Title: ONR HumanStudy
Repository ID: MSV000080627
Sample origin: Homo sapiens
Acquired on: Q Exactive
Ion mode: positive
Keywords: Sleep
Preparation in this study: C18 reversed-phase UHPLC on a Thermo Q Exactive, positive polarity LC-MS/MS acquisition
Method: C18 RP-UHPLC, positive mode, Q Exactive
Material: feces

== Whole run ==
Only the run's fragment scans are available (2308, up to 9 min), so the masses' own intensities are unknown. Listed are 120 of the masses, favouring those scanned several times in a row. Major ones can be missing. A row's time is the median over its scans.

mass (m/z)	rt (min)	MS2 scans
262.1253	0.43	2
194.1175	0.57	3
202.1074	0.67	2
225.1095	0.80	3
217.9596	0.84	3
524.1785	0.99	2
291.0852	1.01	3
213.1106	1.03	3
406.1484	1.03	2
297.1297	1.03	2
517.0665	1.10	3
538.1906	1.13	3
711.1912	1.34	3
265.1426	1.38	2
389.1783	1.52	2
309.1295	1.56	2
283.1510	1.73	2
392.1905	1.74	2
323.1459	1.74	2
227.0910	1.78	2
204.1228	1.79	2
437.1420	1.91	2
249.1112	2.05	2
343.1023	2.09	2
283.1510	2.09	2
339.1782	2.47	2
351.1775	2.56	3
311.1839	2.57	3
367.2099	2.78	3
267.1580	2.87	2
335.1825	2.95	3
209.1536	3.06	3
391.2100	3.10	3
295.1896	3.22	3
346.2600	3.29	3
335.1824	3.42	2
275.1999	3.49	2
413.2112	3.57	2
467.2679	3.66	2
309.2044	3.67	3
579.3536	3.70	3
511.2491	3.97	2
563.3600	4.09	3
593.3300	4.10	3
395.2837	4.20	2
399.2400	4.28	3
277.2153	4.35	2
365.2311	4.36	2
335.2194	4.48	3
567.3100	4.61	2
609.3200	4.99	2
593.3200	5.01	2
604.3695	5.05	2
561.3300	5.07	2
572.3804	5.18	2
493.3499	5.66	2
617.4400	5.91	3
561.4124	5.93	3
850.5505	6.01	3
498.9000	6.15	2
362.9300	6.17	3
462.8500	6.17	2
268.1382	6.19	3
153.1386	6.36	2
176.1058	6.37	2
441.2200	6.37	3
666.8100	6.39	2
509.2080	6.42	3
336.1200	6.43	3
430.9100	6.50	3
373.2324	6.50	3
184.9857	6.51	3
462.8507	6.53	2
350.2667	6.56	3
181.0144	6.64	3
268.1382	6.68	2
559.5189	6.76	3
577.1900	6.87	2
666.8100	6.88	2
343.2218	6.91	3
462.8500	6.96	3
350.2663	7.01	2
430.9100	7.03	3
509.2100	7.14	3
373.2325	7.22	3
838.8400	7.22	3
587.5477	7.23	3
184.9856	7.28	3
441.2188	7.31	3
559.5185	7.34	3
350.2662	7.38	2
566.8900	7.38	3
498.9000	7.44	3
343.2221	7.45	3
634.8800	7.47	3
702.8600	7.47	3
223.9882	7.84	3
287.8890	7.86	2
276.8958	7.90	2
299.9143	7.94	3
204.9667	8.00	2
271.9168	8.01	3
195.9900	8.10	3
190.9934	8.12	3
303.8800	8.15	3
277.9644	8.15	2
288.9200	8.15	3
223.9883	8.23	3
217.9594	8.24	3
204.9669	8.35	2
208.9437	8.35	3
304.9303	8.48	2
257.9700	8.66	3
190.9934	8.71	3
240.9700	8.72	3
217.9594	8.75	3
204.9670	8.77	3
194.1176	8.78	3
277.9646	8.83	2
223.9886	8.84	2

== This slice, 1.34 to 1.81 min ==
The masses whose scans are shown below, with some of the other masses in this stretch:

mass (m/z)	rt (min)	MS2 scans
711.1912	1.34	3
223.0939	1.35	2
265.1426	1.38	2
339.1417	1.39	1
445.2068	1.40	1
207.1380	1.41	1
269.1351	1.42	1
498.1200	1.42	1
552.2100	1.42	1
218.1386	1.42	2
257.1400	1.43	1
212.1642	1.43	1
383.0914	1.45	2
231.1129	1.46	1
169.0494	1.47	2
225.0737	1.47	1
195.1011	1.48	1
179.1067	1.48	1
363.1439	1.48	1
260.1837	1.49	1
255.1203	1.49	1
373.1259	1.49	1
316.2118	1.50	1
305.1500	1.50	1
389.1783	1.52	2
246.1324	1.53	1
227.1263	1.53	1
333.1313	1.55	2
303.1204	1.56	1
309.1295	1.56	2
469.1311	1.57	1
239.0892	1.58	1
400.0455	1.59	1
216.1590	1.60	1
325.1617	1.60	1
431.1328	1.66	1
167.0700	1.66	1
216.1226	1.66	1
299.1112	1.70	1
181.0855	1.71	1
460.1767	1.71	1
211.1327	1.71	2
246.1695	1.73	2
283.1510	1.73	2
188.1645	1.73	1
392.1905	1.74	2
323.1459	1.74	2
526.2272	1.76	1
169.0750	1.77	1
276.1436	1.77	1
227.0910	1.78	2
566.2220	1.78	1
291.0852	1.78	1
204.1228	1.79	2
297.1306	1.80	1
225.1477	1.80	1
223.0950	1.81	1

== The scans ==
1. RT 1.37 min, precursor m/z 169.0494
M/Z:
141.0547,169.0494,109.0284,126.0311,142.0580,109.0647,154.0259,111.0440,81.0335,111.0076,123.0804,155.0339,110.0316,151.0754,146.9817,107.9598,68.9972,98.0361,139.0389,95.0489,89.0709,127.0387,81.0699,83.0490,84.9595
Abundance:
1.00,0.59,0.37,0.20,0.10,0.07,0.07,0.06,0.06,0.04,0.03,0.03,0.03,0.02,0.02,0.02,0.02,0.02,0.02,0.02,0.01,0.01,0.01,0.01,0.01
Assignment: Likely formula C8H8O4 ([M+H]+, ion C8H9O4+).
Fragment ions: m/z 81.0335 C5H5O+; m/z 109.0284 C6H5O2+; m/z 111.0440 C6H7O2+; m/z 126.0311 C6H6O3+•; m/z 141.0547 C7H9O3+; m/z 169.0494 precursor

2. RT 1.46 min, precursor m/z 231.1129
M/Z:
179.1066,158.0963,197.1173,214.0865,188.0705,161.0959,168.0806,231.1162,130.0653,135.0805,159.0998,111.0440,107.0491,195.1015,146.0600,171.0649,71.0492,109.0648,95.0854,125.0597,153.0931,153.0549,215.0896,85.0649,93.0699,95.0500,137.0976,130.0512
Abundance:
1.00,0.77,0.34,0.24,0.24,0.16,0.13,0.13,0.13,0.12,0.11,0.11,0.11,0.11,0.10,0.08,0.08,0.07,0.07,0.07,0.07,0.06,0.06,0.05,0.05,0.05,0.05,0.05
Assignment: Ion formula C13H15N2O2+; adduct and structure open.
Fragment ions: m/z 71.0492 C4H7O+; m/z 85.0649 C5H9O+; m/z 93.0699 C7H9+; m/z 95.0500 C6H7O+; m/z 95.0854 C7H11+; m/z 107.0491 C7H7O+; m/z 109.0648 C7H9O+; m/z 111.0440 C6H7O2+; m/z 125.0597 C7H9O2+; m/z 130.0653 C9H8N+; m/z 135.0805 C9H11O+; m/z 146.0600 C9H8NO+; m/z 158.0963 C11H12N+; m/z 161.0959 C11H13O+; m/z 168.0806 C12H10N+; m/z 188.0705 C11H10NO2+; m/z 214.0865 C13H12NO2+

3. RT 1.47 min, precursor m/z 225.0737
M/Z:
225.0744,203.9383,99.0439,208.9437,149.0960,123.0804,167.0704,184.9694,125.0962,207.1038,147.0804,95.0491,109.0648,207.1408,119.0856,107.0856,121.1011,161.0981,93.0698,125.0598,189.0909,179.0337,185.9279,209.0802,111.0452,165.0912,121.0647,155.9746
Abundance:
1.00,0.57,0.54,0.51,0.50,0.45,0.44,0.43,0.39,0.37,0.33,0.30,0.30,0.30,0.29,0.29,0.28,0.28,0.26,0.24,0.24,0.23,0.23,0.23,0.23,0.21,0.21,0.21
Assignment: Best ion formula, uncertain: C11H13O5+. Another ion of the same compound would help confirm this.
Fragment ions: m/z 93.0698 C7H9+; m/z 95.0491 C6H7O+; m/z 99.0439 C5H7O2+; m/z 107.0856 C8H11+; m/z 109.0648 C7H9O+; m/z 119.0856 C9H11+; m/z 121.0647 C8H9O+; m/z 125.0598 C7H9O2+; m/z 147.0804 C10H11O+; m/z 167.0704 C9H11O3+; m/z 179.0337 C9H7O4+; m/z 225.0744 precursor

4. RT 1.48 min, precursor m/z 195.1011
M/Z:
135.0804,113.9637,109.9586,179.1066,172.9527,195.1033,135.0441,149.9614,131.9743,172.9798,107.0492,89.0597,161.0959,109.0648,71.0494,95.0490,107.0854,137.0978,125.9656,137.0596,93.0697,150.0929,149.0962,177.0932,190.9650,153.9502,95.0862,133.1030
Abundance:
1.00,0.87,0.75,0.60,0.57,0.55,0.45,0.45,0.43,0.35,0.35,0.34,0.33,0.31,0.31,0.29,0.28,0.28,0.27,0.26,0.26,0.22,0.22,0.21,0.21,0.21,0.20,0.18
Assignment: Losses from the precursor: CH2O2 to 149.0962, C2H4O2 to 135.0804. By mass alone: 107.0854 C8H11+, 95.0862 C7H11+, 93.0697 C7H9+, 89.0597 C4H9O2+.

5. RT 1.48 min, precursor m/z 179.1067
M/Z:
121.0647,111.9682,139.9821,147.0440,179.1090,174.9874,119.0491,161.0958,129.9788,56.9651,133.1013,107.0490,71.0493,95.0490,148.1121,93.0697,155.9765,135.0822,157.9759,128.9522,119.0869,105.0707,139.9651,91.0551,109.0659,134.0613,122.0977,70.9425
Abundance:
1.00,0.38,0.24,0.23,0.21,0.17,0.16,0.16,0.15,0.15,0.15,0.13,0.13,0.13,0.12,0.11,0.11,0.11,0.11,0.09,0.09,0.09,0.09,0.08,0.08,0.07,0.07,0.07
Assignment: Ion formula C11H15O2+; adduct and structure open. May be an in-source fragment.
Fragment ions: m/z 71.0493 C4H7O+; m/z 91.0551 C7H7+; m/z 93.0697 C7H9+; m/z 95.0490 C6H7O+; m/z 105.0707 C8H9+; m/z 107.0490 C7H7O+; m/z 119.0491 C8H7O+; m/z 121.0647 C8H9O+; m/z 133.1013 C10H13+; m/z 161.0958 C11H13O+

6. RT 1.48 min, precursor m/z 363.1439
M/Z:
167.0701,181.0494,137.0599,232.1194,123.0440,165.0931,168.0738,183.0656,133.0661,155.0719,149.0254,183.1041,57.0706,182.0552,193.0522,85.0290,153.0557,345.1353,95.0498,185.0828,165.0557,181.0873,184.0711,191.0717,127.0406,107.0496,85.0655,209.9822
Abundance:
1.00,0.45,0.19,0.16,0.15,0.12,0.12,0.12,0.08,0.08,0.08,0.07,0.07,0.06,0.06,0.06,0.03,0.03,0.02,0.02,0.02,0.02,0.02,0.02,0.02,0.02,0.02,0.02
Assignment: Likely formula C19H22O7 ([M+H]+, ion C19H23O7+).
Fragment ions: m/z 57.0706 C4H9+; m/z 85.0290 C4H5O2+; m/z 123.0440 C7H7O2+; m/z 137.0599 C8H9O2+; m/z 167.0701 C9H11O3+; m/z 181.0494 C9H9O4+; m/z 183.0656 C9H11O4+

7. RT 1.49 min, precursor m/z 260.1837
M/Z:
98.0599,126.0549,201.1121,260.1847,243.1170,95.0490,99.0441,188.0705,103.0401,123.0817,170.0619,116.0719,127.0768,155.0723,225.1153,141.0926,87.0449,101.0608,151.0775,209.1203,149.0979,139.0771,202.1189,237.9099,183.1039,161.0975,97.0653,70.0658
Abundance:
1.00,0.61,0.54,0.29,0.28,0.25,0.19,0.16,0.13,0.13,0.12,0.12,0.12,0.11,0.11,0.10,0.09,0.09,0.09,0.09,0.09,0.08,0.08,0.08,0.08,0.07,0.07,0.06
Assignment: Tentative formulas, best first: C13H26NO4+ 0.11.

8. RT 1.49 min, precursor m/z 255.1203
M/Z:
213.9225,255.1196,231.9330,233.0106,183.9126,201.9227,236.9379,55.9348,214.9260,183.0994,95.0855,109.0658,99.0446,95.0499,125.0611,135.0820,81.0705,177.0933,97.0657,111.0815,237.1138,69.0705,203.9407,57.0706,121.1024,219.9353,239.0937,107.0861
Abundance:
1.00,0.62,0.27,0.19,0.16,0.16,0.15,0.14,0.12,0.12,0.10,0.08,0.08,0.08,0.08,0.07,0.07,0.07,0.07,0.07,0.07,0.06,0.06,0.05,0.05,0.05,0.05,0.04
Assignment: Best ion formula, uncertain: C11H20NaO5+. This scan alone may not settle the call. Much of the strong signal is not assigned to this ion.

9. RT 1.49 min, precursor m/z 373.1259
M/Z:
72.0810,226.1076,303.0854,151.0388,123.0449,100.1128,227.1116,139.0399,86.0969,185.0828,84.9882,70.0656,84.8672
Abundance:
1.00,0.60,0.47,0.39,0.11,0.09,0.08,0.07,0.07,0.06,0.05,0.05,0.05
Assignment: By mass alone: 123.0449 C7H7O2+, 100.1128 C6H14N+, 86.0969 C5H12N+, 72.0810 C4H10N+, 70.0656 C4H8N+. Tentative formulas, best first: C12H25N2O9S+ 0.17.

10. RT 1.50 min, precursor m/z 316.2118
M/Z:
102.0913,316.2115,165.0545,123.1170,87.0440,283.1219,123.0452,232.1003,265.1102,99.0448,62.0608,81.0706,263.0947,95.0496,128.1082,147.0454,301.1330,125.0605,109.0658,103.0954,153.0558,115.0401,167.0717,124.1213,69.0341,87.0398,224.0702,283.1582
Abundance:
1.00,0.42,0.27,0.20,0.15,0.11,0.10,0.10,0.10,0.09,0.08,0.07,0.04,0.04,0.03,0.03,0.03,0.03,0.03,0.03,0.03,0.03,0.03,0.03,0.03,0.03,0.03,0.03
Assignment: Best ion formula, uncertain: C16H30NO5+.
Candidates for C16H29NO5 [M+H]+, with the chance of each: 14% COC(=O)CCC(=O)OCCN1C(C)(C)CC(O)CC1(C)C; 86% something else
Fragment ions: m/z 62.0608 C2H8NO+; m/z 81.0706 C6H9+; m/z 87.0440 C4H7O2+; m/z 99.0448 C5H7O2+; m/z 102.0913 C5H12NO+; m/z 123.1170 C9H15+; m/z 165.0545 C9H9O3+; m/z 316.2115 precursor

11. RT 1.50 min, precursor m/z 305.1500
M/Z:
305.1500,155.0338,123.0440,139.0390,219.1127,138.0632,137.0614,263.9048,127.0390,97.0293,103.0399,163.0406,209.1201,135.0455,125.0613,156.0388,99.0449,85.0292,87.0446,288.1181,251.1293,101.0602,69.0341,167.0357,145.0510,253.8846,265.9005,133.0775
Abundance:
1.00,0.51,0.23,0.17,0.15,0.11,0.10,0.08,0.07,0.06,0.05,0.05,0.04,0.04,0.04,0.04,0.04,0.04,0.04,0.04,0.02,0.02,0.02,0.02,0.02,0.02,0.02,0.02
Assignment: By mass alone: 99.0449 C5H7O2+, 97.0293 C5H5O2+, 87.0446 C4H7O2+, 85.0292 C4H5O2+. Tentative formulas, best first: C16H21N2O4+ 0.44.

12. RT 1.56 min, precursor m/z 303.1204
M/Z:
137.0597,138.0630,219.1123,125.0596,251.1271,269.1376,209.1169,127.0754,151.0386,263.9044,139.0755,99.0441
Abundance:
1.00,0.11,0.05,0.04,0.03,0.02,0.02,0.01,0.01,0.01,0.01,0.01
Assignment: Likely formula C17H18O5 ([M+H]+, ion C17H19O5+).
Fragment ions: m/z 125.0596 C7H9O2+; m/z 137.0597 C8H9O2+

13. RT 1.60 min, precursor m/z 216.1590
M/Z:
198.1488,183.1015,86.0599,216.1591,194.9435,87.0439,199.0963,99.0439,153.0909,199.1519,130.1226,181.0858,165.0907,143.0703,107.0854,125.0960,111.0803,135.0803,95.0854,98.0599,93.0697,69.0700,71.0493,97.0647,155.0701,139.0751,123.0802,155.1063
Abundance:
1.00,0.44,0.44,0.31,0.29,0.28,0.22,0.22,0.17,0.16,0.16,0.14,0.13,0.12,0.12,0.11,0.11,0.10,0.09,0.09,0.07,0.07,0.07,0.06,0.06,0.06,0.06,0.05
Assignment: Likely formula C11H21NO3 ([M+H]+, ion C11H22NO3+).
Fragment ions: m/z 69.0700 C5H9+; m/z 71.0493 C4H7O+; m/z 86.0599 C4H8NO+; m/z 87.0439 C4H7O2+; m/z 93.0697 C7H9+; m/z 95.0854 C7H11+; m/z 97.0647 C6H9O+; m/z 98.0599 C5H8NO+; m/z 99.0439 C5H7O2+; m/z 107.0854 C8H11+; m/z 111.0803 C7H11O+; m/z 130.1226 C7H16NO+; m/z 135.0803 C9H11O+; m/z 139.0751 C8H11O2+; m/z 143.0703 C7H11O3+; m/z 153.0909 C9H13O2+; m/z 155.1063 C9H15O2+; m/z 198.1488 C11H20NO2+; m/z 216.1591 precursor

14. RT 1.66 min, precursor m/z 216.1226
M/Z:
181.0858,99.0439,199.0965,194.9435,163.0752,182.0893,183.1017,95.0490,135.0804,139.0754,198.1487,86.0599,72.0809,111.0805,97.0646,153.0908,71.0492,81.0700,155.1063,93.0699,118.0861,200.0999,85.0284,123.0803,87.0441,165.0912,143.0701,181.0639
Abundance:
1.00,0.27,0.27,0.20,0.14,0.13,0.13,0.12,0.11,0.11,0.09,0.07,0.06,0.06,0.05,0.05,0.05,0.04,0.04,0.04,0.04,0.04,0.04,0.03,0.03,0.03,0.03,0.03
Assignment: Likely formula C10H14O4 ([M+NH4]+, ion C10H18NO4+).
Candidates for C10H14O4 [M+NH4]+, with the chance of each: 15% 1-(2-methyl-5-oxooxolan-2-yl)pentane-1,4-dione, CC(=O)CCC(=O)C1(C)CCC(=O)O1; 3% 5-methyl-5-[(5-oxooxolan-2-yl)methyl]oxolan-2-one, CC1(CC2CCC(=O)O2)CCC(=O)O1; 82% something else
Fragment ions: m/z 71.0492 C4H7O+; m/z 81.0700 C6H9+; m/z 93.0699 C7H9+; m/z 95.0490 C6H7O+; m/z 97.0646 C6H9O+; m/z 99.0439 C5H7O2+; m/z 111.0805 C7H11O+; m/z 135.0804 C9H11O+; m/z 139.0754 C8H11O2+; m/z 153.0908 C9H13O2+; m/z 155.1063 C9H15O2+; m/z 163.0752 C10H11O2+; m/z 181.0858 C10H13O3+; m/z 199.0965 C10H15O4+

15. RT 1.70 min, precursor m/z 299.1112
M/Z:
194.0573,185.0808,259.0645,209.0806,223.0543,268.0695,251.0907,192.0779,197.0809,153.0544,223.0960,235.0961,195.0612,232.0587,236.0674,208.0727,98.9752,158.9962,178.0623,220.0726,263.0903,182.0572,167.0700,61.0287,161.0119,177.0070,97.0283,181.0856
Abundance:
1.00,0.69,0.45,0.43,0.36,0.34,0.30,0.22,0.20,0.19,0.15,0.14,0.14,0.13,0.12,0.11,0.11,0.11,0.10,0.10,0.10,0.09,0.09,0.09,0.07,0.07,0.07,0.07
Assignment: Ion formula C14H19O7+; adduct and structure open.
Fragment ions: m/z 61.0287 C2H5O2+; m/z 97.0283 C5H5O2+; m/z 153.0544 C8H9O3+; m/z 167.0700 C9H11O3+; m/z 178.0623 C10H10O3+•; m/z 181.0856 C10H13O3+; m/z 185.0808 C9H13O4+; m/z 192.0779 C11H12O3+•; m/z 194.0573 C10H10O4+•; m/z 197.0809 C10H13O4+; m/z 208.0727 C11H12O4+•; m/z 209.0806 C11H13O4+; m/z 220.0726 C12H12O4+•; m/z 223.0960 C12H15O4+; m/z 232.0587 C9H12O7+•; m/z 235.0961 C13H15O4+; m/z 236.0674 C12H12O5+•; m/z 251.0907 C13H15O5+; m/z 263.0903 C14H15O5+

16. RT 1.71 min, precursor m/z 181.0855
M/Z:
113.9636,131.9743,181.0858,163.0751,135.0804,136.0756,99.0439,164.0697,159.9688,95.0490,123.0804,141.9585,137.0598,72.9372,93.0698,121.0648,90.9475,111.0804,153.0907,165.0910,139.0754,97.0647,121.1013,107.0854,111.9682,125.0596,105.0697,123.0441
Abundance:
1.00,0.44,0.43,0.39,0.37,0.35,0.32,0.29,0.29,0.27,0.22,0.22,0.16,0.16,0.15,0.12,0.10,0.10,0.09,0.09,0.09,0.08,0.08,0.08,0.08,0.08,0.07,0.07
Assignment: Ion formula C10H13O3+; adduct and structure open. Much of the strong signal is not assigned to this ion.

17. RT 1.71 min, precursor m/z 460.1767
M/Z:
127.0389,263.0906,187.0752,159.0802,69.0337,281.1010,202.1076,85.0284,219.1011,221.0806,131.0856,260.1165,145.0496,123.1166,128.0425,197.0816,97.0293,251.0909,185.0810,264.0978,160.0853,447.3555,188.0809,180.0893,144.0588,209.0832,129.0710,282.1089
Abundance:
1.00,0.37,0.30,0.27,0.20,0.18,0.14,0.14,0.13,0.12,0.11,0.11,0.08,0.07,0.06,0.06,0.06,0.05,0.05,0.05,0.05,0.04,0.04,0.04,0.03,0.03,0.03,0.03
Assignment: Likely formula C20H26O11 ([M+NH4]+, ion C20H30NO11+).
Fragment ions: m/z 69.0337 C4H5O+; m/z 85.0284 C4H5O2+; m/z 97.0293 C5H5O2+; m/z 123.1166 C9H15+; m/z 127.0389 C6H7O3+; m/z 131.0856 C10H11+; m/z 145.0496 C6H9O4+; m/z 159.0802 C11H11O+; m/z 185.0810 C9H13O4+; m/z 187.0752 C12H11O2+; m/z 197.0816 C10H13O4+; m/z 202.1076 C9H16NO4+; m/z 219.1011 C13H15O3+; m/z 221.0806 C12H13O4+; m/z 251.0909 C13H15O5+; m/z 263.0906 C14H15O5+; m/z 281.1010 C14H17O6+

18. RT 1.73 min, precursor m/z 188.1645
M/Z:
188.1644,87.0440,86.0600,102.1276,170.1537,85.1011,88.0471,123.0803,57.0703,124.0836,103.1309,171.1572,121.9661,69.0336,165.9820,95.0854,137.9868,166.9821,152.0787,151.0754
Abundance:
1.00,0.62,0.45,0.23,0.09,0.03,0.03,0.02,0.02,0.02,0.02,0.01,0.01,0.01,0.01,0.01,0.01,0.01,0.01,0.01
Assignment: Likely formula C10H21NO2 ([M+H]+, ion C10H22NO2+). Class: Carboxylic acids and derivatives.
Candidates for C10H21NO2 [M+H]+, with the chance of each: 48% 4-(hexylamino)butanoic acid, CCCCCCNCCCC(=O)O; 52% something else
Fragment ions: m/z 85.1011 C6H13+; m/z 86.0600 C4H8NO+; m/z 87.0440 C4H7O2+; m/z 102.1276 C6H16N+; m/z 170.1537 C10H20NO+; m/z 188.1644 precursor

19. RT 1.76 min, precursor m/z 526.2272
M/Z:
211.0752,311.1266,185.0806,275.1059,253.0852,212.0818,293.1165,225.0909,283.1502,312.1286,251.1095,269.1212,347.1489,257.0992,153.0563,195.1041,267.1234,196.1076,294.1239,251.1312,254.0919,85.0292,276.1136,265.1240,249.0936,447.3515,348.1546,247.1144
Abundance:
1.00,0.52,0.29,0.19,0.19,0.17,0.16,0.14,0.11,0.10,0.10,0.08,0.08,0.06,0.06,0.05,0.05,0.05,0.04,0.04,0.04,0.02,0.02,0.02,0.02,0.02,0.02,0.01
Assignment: Likely formula C25H32O11 ([M+NH4]+, ion C25H36NO11+). Class: Diarylheptanoids.
Fragment ions: m/z 185.0806 C9H13O4+; m/z 211.0752 C14H11O2+; m/z 212.0818 C14H12O2+•; m/z 225.0909 C15H13O2+; m/z 253.0852 C16H13O3+; m/z 267.1234 C14H19O5+; m/z 269.1212 C10H21O8+; m/z 275.1059 C19H15O2+; m/z 347.1489 C19H23O6+

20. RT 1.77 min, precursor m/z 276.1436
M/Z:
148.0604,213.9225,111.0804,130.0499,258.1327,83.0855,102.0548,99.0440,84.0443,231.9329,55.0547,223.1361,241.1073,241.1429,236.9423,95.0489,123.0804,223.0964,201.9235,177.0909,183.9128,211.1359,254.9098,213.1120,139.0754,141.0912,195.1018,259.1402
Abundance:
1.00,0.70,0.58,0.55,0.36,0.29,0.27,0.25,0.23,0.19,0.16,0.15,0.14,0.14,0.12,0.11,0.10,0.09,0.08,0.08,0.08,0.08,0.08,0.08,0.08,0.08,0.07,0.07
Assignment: Likely formula C12H21NO6 ([M+H]+, ion C12H22NO6+). Class: Carboxylic acids and derivatives.
Fragment ions: m/z 55.0547 C4H7+; m/z 83.0855 C6H11+; m/z 84.0443 C4H6NO+; m/z 95.0489 C6H7O+; m/z 99.0440 C5H7O2+; m/z 102.0548 C4H8NO2+; m/z 111.0804 C7H11O+; m/z 130.0499 C5H8NO3+; m/z 139.0754 C8H11O2+; m/z 141.0912 C8H13O2+; m/z 148.0604 C5H10NO4+; m/z 177.0909 C11H13O2+; m/z 195.1018 C11H15O3+; m/z 213.1120 C11H17O4+; m/z 223.0964 C12H15O4+; m/z 241.1073 C12H17O5+; m/z 258.1327 C12H20NO5+

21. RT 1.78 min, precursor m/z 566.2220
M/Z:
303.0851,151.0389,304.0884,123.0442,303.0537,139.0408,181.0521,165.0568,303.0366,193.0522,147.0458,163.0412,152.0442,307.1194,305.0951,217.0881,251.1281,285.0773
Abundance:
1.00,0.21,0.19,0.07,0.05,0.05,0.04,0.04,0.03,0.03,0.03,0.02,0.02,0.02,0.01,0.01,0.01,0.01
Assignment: Best ion formula, uncertain: C27H36NO12+.
Fragment ions: m/z 123.0442 C7H7O2+; m/z 151.0389 C8H7O3+; m/z 303.0537 C8H15O12+; m/z 303.0851 C16H15O6+

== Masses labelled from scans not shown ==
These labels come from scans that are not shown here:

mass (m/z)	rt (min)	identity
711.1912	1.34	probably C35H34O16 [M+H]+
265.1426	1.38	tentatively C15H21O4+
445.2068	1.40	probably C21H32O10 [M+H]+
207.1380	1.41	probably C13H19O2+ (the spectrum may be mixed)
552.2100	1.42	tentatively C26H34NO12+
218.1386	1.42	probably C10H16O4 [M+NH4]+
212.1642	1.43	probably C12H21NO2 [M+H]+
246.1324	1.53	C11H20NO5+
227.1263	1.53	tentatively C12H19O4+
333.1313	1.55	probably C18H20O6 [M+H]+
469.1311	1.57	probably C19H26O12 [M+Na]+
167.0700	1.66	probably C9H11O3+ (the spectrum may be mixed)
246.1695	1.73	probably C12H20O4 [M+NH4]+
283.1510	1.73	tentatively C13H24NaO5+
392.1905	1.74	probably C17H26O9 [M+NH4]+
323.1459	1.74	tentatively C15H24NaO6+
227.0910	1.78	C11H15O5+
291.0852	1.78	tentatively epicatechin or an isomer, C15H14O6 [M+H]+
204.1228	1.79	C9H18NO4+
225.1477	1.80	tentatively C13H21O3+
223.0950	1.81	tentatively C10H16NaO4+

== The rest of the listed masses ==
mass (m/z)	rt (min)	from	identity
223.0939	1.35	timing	probably [M+Na]+ of the molecule that gives 218.1386 (C10H16O4)
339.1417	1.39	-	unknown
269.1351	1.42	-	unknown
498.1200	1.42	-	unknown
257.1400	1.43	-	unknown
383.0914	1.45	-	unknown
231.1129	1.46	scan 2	C13H15N2O2+
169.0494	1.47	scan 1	probably C8H8O4 [M+H]+
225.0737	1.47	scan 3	tentatively C11H13O5+
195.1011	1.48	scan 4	unknown
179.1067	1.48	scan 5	C11H15O2+
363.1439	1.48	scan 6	probably C19H22O7 [M+H]+
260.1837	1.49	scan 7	unknown
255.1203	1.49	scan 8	tentatively C11H20NaO5+ (the spectrum may be mixed)
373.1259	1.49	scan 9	unknown
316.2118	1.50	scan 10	tentatively C16H30NO5+
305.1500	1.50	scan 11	unknown
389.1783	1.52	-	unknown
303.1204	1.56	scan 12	probably C17H18O5 [M+H]+
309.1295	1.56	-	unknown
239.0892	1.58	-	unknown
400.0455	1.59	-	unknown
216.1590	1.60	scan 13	probably C11H21NO3 [M+H]+
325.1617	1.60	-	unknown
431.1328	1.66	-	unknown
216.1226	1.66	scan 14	probably C10H14O4 [M+NH4]+
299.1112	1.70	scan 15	C14H19O7+
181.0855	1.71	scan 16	probably C10H13O3+ (the spectrum may be mixed)
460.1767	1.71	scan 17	probably C20H26O11 [M+NH4]+
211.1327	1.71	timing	probably [M+H-H2O]+ of the molecule that gives 246.1695 (C12H20O4)
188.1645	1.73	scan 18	probably C10H21NO2 [M+H]+
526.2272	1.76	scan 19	probably C25H32O11 [M+NH4]+
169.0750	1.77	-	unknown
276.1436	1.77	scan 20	probably C12H21NO6 [M+H]+
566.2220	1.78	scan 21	tentatively C27H36NO12+
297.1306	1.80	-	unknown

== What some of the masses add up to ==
- At 1.42 min, 2 masses probably come from one molecule, C10H16O4: 218.1386 [M+NH4]+ and 223.0939 [M+Na]+.
- At 1.73 min, 2 masses probably come from one molecule, C12H20O4: 246.1695 [M+NH4]+ and 211.1327 [M+H-H2O]+.